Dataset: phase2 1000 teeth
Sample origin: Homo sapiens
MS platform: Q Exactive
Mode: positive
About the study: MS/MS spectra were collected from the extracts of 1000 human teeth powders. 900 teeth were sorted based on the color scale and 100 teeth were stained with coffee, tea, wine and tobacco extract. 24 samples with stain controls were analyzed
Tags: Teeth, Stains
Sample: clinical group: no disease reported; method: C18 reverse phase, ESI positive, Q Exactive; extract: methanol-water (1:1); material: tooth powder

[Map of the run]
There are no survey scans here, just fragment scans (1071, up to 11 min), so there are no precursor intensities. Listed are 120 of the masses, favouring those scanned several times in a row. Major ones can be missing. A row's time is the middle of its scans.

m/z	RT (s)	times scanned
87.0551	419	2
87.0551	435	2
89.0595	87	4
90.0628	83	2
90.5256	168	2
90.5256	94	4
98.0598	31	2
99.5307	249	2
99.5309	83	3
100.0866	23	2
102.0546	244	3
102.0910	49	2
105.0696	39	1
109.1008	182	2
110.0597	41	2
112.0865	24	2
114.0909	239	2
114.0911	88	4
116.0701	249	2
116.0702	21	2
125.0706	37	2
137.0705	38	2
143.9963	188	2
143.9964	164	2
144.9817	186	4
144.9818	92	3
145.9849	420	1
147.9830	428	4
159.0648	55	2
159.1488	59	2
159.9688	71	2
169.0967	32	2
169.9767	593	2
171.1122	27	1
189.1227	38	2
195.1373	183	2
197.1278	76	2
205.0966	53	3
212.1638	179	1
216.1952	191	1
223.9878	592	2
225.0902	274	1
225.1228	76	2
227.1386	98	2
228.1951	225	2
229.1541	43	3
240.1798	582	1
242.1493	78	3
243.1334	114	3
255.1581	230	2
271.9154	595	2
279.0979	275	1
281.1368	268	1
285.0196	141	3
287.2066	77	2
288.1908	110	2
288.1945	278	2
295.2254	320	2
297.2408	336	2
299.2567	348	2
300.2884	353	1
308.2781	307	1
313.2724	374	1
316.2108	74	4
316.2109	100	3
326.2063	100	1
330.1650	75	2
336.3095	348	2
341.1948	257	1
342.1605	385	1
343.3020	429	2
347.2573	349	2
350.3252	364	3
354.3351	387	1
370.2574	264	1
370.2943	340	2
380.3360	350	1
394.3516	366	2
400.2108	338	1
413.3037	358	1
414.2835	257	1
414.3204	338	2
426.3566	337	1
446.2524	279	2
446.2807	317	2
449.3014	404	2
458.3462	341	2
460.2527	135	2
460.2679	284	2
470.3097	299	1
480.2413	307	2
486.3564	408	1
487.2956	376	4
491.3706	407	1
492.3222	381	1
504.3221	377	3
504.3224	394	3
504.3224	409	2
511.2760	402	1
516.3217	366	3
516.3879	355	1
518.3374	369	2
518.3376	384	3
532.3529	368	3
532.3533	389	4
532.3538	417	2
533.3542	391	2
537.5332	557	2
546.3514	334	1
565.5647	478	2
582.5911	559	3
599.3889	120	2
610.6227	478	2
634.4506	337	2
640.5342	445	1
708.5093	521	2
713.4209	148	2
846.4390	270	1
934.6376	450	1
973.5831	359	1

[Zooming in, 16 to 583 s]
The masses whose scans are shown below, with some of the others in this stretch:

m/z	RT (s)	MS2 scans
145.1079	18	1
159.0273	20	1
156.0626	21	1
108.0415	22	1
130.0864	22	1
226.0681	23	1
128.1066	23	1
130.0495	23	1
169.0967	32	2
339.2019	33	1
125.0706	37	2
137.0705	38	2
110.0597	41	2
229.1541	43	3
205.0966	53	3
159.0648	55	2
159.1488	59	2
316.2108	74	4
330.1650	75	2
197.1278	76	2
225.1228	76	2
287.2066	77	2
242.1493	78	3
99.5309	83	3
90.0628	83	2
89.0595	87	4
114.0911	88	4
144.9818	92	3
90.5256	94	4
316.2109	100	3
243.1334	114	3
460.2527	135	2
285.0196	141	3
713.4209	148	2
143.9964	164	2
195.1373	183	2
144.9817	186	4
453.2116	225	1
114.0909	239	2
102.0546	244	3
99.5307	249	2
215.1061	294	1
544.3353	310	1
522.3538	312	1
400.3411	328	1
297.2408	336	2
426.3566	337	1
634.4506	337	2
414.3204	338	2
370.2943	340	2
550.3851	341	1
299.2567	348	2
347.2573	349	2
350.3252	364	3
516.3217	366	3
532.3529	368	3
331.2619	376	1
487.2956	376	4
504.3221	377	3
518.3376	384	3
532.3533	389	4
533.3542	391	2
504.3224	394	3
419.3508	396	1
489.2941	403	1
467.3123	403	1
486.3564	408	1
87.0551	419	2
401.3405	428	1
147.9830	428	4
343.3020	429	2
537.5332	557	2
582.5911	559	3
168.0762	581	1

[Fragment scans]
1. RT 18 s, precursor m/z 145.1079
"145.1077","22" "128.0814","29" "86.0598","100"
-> Likely 4-guanidinobutanamide, NC(=O)CCCN=C(N)N (C5H12N4O, [M+H]+). Likely class: Carboxylic acids and derivatives.
Structure candidates for C5H12N4O [M+H]+, most likely first: 4-guanidinobutanamide, NC(=O)CCCN=C(N)N: 0.86; 4-(hydrazinylmethylideneamino)butanamide, NN=CNCCCC(N)=O: 0.04; not listed: 0.10
Peak assignments: 86.0598 = C4H8NO+ (piece *CCCC(N)=O); 128.0814 = C5H10N3O+ (NH3 lost); 145.1077 = C5H13N4O+ (precursor)

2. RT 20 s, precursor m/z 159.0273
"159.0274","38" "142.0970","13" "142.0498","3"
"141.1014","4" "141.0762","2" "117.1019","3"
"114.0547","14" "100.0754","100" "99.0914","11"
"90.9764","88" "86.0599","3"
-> Ion formula C5H4N4NaO+; adduct and structure open. Another ion of the same compound would help confirm this. Some main peaks are unassigned, so the spectrum may be mixed.

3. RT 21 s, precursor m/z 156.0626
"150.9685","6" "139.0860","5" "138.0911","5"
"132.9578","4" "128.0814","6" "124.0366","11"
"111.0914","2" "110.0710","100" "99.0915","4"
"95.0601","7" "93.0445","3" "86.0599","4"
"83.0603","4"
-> Ion formula probably C5H11NNaO3+. Another ion of the same compound would help confirm this.

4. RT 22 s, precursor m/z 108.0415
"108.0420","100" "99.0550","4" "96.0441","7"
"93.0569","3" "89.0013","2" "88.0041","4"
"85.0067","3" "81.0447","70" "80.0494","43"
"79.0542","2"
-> Unknown.

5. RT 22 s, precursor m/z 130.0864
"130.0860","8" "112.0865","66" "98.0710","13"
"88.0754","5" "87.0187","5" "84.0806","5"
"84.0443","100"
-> Ion C6H12NO2+, likely [M+H]+ of C6H11NO2; structure open.
Peak assignments: 84.0443 = C4H6NO+ (C2H6O lost); 84.0806 = C5H10N+ (CH2O2 lost); 88.0754 = C4H10NO+ (C2H2O lost); 130.0860 = C6H12NO2+ (precursor)

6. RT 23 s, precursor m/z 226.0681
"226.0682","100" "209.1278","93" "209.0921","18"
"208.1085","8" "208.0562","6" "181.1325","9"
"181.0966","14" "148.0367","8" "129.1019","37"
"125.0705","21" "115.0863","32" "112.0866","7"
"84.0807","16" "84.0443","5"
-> Small ions: 84.0807 C5H10N+, 84.0443 C4H6NO+. Possible markers: 84.0807 (lysine or pipecolate immonium).

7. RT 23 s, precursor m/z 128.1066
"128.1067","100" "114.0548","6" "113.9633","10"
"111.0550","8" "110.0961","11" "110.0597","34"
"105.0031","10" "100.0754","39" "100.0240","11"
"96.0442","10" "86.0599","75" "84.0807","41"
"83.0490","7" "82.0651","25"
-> Ion C7H14NO+, likely [M+H]+ of C7H13NO; structure open.
Peak assignments: 82.0651 = C5H8N+ (C2H6O lost); 83.0490 = C5H7O+ (C2H7N lost); 84.0807 = C5H10N+ (C2H4O lost); 86.0599 = C4H8NO+ (C3H6 lost); 100.0754 = C5H10NO+ (C2H4 lost); 110.0961 = C7H12N+ (H2O lost); 128.1067 = C7H14NO+ (precursor)

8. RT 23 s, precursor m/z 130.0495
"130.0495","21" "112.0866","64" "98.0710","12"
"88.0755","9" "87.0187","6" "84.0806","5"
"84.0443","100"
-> Likely Pyroglutamic acid, O=C1CCC(C(=O)O)N1 (C5H7NO3, [M+H]+). Likely class: Carboxylic acids and derivatives.
Structure candidates, most likely first: Pyroglutamic acid, O=C1CCC(C(=O)O)N1 as [M+H]+: 0.76; glutamic acid, NC(CCC(=O)O)C(=O)O as [M+H-H2O]+: 0.05; not listed: 0.19
Peak assignments: 84.0443 = C4H6NO+ (CH2O2 lost); 130.0495 = C5H8NO3+ (precursor)

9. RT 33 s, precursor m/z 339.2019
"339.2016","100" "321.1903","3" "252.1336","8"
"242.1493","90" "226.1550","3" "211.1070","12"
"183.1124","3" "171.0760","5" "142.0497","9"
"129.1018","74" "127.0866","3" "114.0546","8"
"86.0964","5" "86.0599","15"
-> Ion C16H27N4O4+, likely [M+H]+ of C16H26N4O4; structure open.
Peak assignments: 86.0599 = C4H8NO+; 86.0964 = C5H12N+; 114.0546 = C5H8NO2+; 129.1018 = C6H13N2O+; 142.0497 = C6H8NO3+; 171.0760 = C7H11N2O3+; 211.1070 = C10H15N2O3+; 242.1493 = C11H20N3O3+ (C5H7NO lost); 252.1336 = C12H18N3O3+ (C4H9NO lost); 339.2016 = C16H27N4O4+ (precursor)

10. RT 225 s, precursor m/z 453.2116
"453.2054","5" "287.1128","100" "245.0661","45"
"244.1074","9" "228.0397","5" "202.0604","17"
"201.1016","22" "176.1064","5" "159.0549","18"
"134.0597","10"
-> Ion C24H29N4O5+, likely [M+H]+ of C24H28N4O5; structure open.
Peak assignments: 134.0597 = C8H8NO+; 159.0549 = C9H7N2O+; 176.1064 = C11H14NO+; 201.1016 = C12H13N2O+; 202.0604 = C10H8N3O2+; 228.0397 = C11H6N3O3+; 244.1074 = C13H14N3O2+; 245.0661 = C11H9N4O3+; 287.1128 = C14H15N4O3+

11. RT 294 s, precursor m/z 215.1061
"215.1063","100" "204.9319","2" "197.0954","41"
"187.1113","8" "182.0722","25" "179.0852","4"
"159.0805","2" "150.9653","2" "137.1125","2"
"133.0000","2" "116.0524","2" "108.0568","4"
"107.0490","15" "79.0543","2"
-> Ion formula C14H15O2+; adduct and structure open.
Peak assignments: 79.0543 = C6H7+; 107.0490 = C7H7O+; 159.0805 = C11H11O+ (C3H4O lost); 179.0852 = C14H11+ (2 H2O lost); 182.0722 = C13H10O+•; 187.1113 = C13H15O+ (CO lost); 197.0954 = C14H13O+ (H2O lost); 215.1063 = C14H15O2+ (precursor)

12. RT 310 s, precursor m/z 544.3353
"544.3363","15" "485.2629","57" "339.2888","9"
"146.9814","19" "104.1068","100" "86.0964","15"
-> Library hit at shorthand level: LPC 18:1 | C26H52NO7P | [M+Na]+.
Peak assignments: 86.0964 = C5H12N+; 104.1068 = C5H14NO+; 146.9814 = C2H5NaO4P+; 339.2888 = C21H39O3+; 485.2629 = C23H43NaO7P+ (C3H9N lost); 544.3363 = C26H52NNaO7P+ (precursor)

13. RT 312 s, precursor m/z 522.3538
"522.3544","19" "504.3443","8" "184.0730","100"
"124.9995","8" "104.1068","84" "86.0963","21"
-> Elutes with scan 12, and together they fit one molecule, C26H52NO7P, as [M+Na]+ there and [M+H]+ here. Lipid: LPC 18:1 (C26H52NO7P, [M+H]+).
Peak assignments: 86.0963 = C5H12N+; 104.1068 = C5H14NO+; 124.9995 = C2H6O4P+; 184.0730 = C5H15NO4P+; 504.3443 = C26H51NO6P+ (H2O lost); 522.3544 = C26H53NO7P+ (precursor)

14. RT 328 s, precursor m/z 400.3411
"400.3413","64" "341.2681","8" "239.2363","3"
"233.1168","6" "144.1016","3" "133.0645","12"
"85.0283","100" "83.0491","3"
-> Ion formula C23H46NO4+; adduct and structure open. Likely class: Fatty Acyls.
Peak assignments: 85.0283 = C4H5O2+; 133.0645 = C9H9O+; 341.2681 = C20H37O4+ (C3H9N lost); 400.3413 = C23H46NO4+ (precursor)

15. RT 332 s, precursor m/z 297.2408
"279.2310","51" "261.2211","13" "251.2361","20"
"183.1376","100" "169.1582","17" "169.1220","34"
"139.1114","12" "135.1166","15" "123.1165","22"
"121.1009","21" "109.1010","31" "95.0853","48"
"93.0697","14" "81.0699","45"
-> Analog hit: FA 18:2 | [M+H-H2O]+ | delta +34.0055 | +H2O2. 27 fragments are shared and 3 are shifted. That gives C18H33O3+. The scaffold is a hypothesis.
Peak assignments: 81.0699 = C6H9+; 93.0697 = C7H9+; 95.0853 = C7H11+; 109.1010 = C8H13+; 121.1009 = C9H13+; 123.1165 = C9H15+; 135.1166 = C10H15+; 169.1220 = C10H17O2+; 183.1376 = C11H19O2+; 279.2310 = C18H31O2+ (H2O lost)

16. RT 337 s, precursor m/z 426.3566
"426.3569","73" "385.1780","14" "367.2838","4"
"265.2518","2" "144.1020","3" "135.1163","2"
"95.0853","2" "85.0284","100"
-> Ion formula C25H48NO4+; adduct and structure open. Likely class: Fatty Acyls.
Peak assignments: 85.0284 = C4H5O2+; 426.3569 = C25H48NO4+ (precursor)

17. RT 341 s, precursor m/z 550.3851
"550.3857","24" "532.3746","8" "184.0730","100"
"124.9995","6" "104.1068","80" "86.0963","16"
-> Fragments are those of a lysophosphatidylcholine. Mass fits LPC 20:1, C28H56NO7P, as [M+H]+.
Peak assignments: 86.0963 = C5H12N+; 104.1068 = C5H14NO+; 124.9995 = C2H6O4P+; 184.0730 = C5H15NO4P+; 532.3746 = C28H55NO6P+ (H2O lost); 550.3857 = C28H57NO7P+ (precursor)

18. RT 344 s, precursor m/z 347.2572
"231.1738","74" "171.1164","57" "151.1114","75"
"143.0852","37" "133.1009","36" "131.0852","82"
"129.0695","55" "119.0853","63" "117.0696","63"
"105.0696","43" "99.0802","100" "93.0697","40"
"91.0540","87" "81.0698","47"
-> Ion formula C22H35O3+; adduct and structure open.
Peak assignments: 81.0698 = C6H9+; 91.0540 = C7H7+; 93.0697 = C7H9+; 99.0802 = C6H11O+; 105.0696 = C8H9+; 117.0696 = C9H9+; 119.0853 = C9H11+; 129.0695 = C10H9+; 131.0852 = C10H11+; 133.1009 = C10H13+; 143.0852 = C11H11+; 151.1114 = C10H15O+; 171.1164 = C13H15+; 231.1738 = C16H23O+

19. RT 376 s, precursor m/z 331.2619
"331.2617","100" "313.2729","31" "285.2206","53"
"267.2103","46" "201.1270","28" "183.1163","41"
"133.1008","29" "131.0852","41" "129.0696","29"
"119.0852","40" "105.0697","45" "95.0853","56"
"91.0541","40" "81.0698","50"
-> Ion formula C22H35O2+; adduct and structure open.
Peak assignments: 81.0698 = C6H9+; 91.0541 = C7H7+; 95.0853 = C7H11+; 105.0697 = C8H9+; 119.0852 = C9H11+; 129.0696 = C10H9+; 131.0852 = C10H11+; 133.1008 = C10H13+; 201.1270 = C14H17O+; 267.2103 = C20H27+; 285.2206 = C20H29O+ (C2H6O lost); 331.2617 = C22H35O2+ (precursor)

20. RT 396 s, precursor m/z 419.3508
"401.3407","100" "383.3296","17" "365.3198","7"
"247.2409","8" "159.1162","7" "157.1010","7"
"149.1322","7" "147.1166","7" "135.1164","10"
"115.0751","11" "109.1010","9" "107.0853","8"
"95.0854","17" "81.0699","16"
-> Ion C27H47O3+, likely [M+H]+ of C27H46O3; structure open. Likely class: Steroids and steroid derivatives.
Peak assignments: 81.0699 = C6H9+; 95.0854 = C7H11+; 107.0853 = C8H11+; 109.1010 = C8H13+; 115.0751 = C6H11O2+; 135.1164 = C10H15+; 147.1166 = C11H15+; 149.1322 = C11H17+; 157.1010 = C12H13+; 159.1162 = C12H15+; 247.2409 = C18H31+; 365.3198 = C27H41+ (3 H2O lost); 383.3296 = C27H43O+ (2 H2O lost); 401.3407 = C27H45O2+ (H2O lost)

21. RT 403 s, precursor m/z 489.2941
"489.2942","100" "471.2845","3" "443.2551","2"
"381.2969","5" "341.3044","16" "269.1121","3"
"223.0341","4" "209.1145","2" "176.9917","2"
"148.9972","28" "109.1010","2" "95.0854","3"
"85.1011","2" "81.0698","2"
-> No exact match. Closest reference: LPA 18:0 ([M+Na]+ 461.2639), shifted by +28.0313 (+C2H4). 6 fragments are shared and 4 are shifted. Formula C23H47O7P, [M+Na]+. Reads as C2H4 more (chain two carbons longer, or two methyls). Treat the relationship as a lead only.
Peak assignments: 85.1011 = C6H13+; 95.0854 = C7H11+; 109.1010 = C8H13+; 148.9972 = C2H7NaO4P+; 176.9917 = C3H7NaO5P+; 223.0341 = C5H13NaO6P+; 341.3044 = C21H41O3+; 381.2969 = C21H42NaO4+; 471.2845 = C23H45NaO6P+ (H2O lost); 489.2942 = C23H47NaO7P+ (precursor)

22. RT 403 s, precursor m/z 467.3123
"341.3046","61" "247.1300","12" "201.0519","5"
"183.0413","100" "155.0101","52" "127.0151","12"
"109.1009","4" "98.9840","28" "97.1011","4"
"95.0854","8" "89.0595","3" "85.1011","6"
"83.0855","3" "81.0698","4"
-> Elutes with scan 21, and together they fit one molecule, C23H47O7P, as [M+Na]+ there and [M+H]+ here. So this ion is probably C23H48O7P+.
Structure candidates for C23H47O7P [M+H]+, most likely first: CCCCCCCCCCCCCCCCCC(=O)OCC(O)COP(=O)(O)OCC (in silico): 0.20; not listed: 0.80
Peak assignments: 81.0698 = C6H9+; 85.1011 = C6H13+; 95.0854 = C7H11+; 98.9840 = H4O4P+; 127.0151 = C2H8O4P+; 155.0101 = C3H8O5P+; 183.0413 = C5H12O5P+; 201.0519 = C5H14O6P+; 341.3046 = C21H41O3+

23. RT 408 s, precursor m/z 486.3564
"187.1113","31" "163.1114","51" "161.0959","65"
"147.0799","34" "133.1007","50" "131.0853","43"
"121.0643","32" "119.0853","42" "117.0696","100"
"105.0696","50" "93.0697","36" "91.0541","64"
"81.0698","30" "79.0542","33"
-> Ion formula probably C30H48NO4+.
Peak assignments: 79.0542 = C6H7+; 81.0698 = C6H9+; 91.0541 = C7H7+; 93.0697 = C7H9+; 105.0696 = C8H9+; 117.0696 = C9H9+; 119.0853 = C9H11+; 121.0643 = C8H9O+; 131.0853 = C10H11+; 133.1007 = C10H13+; 147.0799 = C10H11O+; 161.0959 = C11H13O+; 163.1114 = C11H15O+; 187.1113 = C13H15O+

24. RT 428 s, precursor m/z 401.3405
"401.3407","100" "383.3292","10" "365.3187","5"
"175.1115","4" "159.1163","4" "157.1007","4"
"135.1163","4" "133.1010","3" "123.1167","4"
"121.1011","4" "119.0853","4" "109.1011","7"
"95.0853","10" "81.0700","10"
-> Ion formula C27H45O2+; adduct and structure open.
Peak assignments: 81.0700 = C6H9+; 95.0853 = C7H11+; 109.1011 = C8H13+; 119.0853 = C9H11+; 121.1011 = C9H13+; 123.1167 = C9H15+; 133.1010 = C10H13+; 135.1163 = C10H15+; 157.1007 = C12H13+; 159.1163 = C12H15+; 175.1115 = C12H15O+; 365.3187 = C27H41+ (2 H2O lost); 383.3292 = C27H43O+ (H2O lost); 401.3407 = C27H45O2+ (precursor)

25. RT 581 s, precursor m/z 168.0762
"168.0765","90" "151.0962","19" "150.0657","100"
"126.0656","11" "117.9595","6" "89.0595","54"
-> Ion formula C7H10N3O2+; adduct and structure open.
Peak assignments: 126.0656 = C5H8N3O+ (C2H2O lost); 150.0657 = C7H8N3O+ (H2O lost); 168.0765 = C7H10N3O2+ (precursor)

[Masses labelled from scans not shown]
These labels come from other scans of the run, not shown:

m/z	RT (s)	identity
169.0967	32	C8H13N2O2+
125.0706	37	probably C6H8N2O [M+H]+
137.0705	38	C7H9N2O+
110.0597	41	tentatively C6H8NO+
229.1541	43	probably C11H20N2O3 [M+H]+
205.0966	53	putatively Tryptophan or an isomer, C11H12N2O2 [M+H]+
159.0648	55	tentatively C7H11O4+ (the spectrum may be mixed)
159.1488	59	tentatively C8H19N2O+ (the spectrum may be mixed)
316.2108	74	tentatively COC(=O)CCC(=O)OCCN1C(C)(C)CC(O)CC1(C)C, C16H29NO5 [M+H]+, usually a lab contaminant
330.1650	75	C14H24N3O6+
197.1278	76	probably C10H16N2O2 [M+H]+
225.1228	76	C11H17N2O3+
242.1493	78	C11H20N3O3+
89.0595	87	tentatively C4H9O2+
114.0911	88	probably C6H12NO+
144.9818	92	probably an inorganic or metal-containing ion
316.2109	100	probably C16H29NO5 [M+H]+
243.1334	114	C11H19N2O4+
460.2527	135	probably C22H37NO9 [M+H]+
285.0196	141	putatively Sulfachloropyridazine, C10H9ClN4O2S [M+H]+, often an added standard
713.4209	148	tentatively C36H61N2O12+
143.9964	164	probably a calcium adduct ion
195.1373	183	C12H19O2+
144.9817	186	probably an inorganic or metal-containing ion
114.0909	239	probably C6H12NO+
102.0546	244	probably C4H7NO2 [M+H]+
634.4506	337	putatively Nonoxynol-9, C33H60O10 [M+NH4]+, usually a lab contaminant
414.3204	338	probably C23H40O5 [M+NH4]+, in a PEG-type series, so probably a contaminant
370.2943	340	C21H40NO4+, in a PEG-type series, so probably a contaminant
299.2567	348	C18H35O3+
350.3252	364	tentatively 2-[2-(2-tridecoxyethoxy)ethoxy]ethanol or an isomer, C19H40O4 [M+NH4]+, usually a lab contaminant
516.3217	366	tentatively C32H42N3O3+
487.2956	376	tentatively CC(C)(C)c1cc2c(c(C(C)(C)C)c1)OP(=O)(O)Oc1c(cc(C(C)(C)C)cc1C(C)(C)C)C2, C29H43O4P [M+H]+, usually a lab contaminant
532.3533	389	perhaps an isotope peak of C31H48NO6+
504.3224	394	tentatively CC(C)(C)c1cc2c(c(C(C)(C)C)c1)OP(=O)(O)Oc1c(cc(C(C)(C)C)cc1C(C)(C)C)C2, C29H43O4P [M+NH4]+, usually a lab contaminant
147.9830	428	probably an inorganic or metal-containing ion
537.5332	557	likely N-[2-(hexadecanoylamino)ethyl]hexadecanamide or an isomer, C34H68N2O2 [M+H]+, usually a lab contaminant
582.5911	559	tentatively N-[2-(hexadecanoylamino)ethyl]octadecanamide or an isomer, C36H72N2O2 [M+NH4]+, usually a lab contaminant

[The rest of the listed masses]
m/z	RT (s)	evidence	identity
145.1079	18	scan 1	likely 4-guanidinobutanamide, C5H12N4O [M+H]+
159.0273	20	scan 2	probably C5H4N4NaO+ (the spectrum may be mixed)
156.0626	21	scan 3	tentatively C5H11NNaO3+
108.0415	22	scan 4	unlabelled
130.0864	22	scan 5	probably C6H11NO2 [M+H]+
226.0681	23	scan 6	unlabelled
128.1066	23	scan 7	probably C7H13NO [M+H]+
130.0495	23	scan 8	likely Pyroglutamic acid, C5H7NO3 [M+H]+
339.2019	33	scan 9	probably C16H26N4O4 [M+H]+
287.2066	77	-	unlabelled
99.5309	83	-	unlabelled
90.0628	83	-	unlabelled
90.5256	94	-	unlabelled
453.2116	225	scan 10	probably C24H28N4O5 [M+H]+
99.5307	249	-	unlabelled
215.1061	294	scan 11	C14H15O2+
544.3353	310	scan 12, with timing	probably [M+Na]+ of the molecule that gives 522.3538 (LPC 18:1)
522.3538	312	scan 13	LPC 18:1, C26H52NO7P [M+H]+
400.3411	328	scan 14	C23H46NO4+
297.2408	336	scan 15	C18H33O3+
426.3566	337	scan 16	C25H48NO4+
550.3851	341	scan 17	LPC 20:1, C28H56NO7P [M+H]+
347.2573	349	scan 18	C22H35O3+
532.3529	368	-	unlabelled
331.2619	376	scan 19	C22H35O2+
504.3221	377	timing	probably [M+NH4]+ of the molecule that gives 487.2956 (C29H43O4P), usually a lab contaminant
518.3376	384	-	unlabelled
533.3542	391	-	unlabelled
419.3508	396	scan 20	probably C27H46O3 [M+H]+
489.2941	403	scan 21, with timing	probably [M+Na]+ of the molecule that gives 467.3123 (C23H47O7P)
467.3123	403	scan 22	probably C23H47O7P [M+H]+
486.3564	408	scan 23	tentatively C30H48NO4+
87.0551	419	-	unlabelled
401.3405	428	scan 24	C27H45O2+
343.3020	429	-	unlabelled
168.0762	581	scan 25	C7H10N3O2+

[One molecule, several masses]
- At 312 s, 2 masses probably come from one molecule, LPC 18:1 (C26H52NO7P): 522.3538 [M+H]+ and 544.3353 [M+Na]+.
- At 376 s, 2 masses probably come from one molecule, tentatively CC(C)(C)c1cc2c(c(C(C)(C)C)c1)OP(=O)(O)Oc1c(cc(C(C)(C)C)cc1C(C)(C)C)C2 (C29H43O4P), usually a lab contaminant: 487.2956 [M+H]+ and 504.3221 [M+NH4]+.
- At 403 s, 2 masses probably come from one molecule, C23H47O7P: 467.3123 [M+H]+ and 489.2941 [M+Na]+.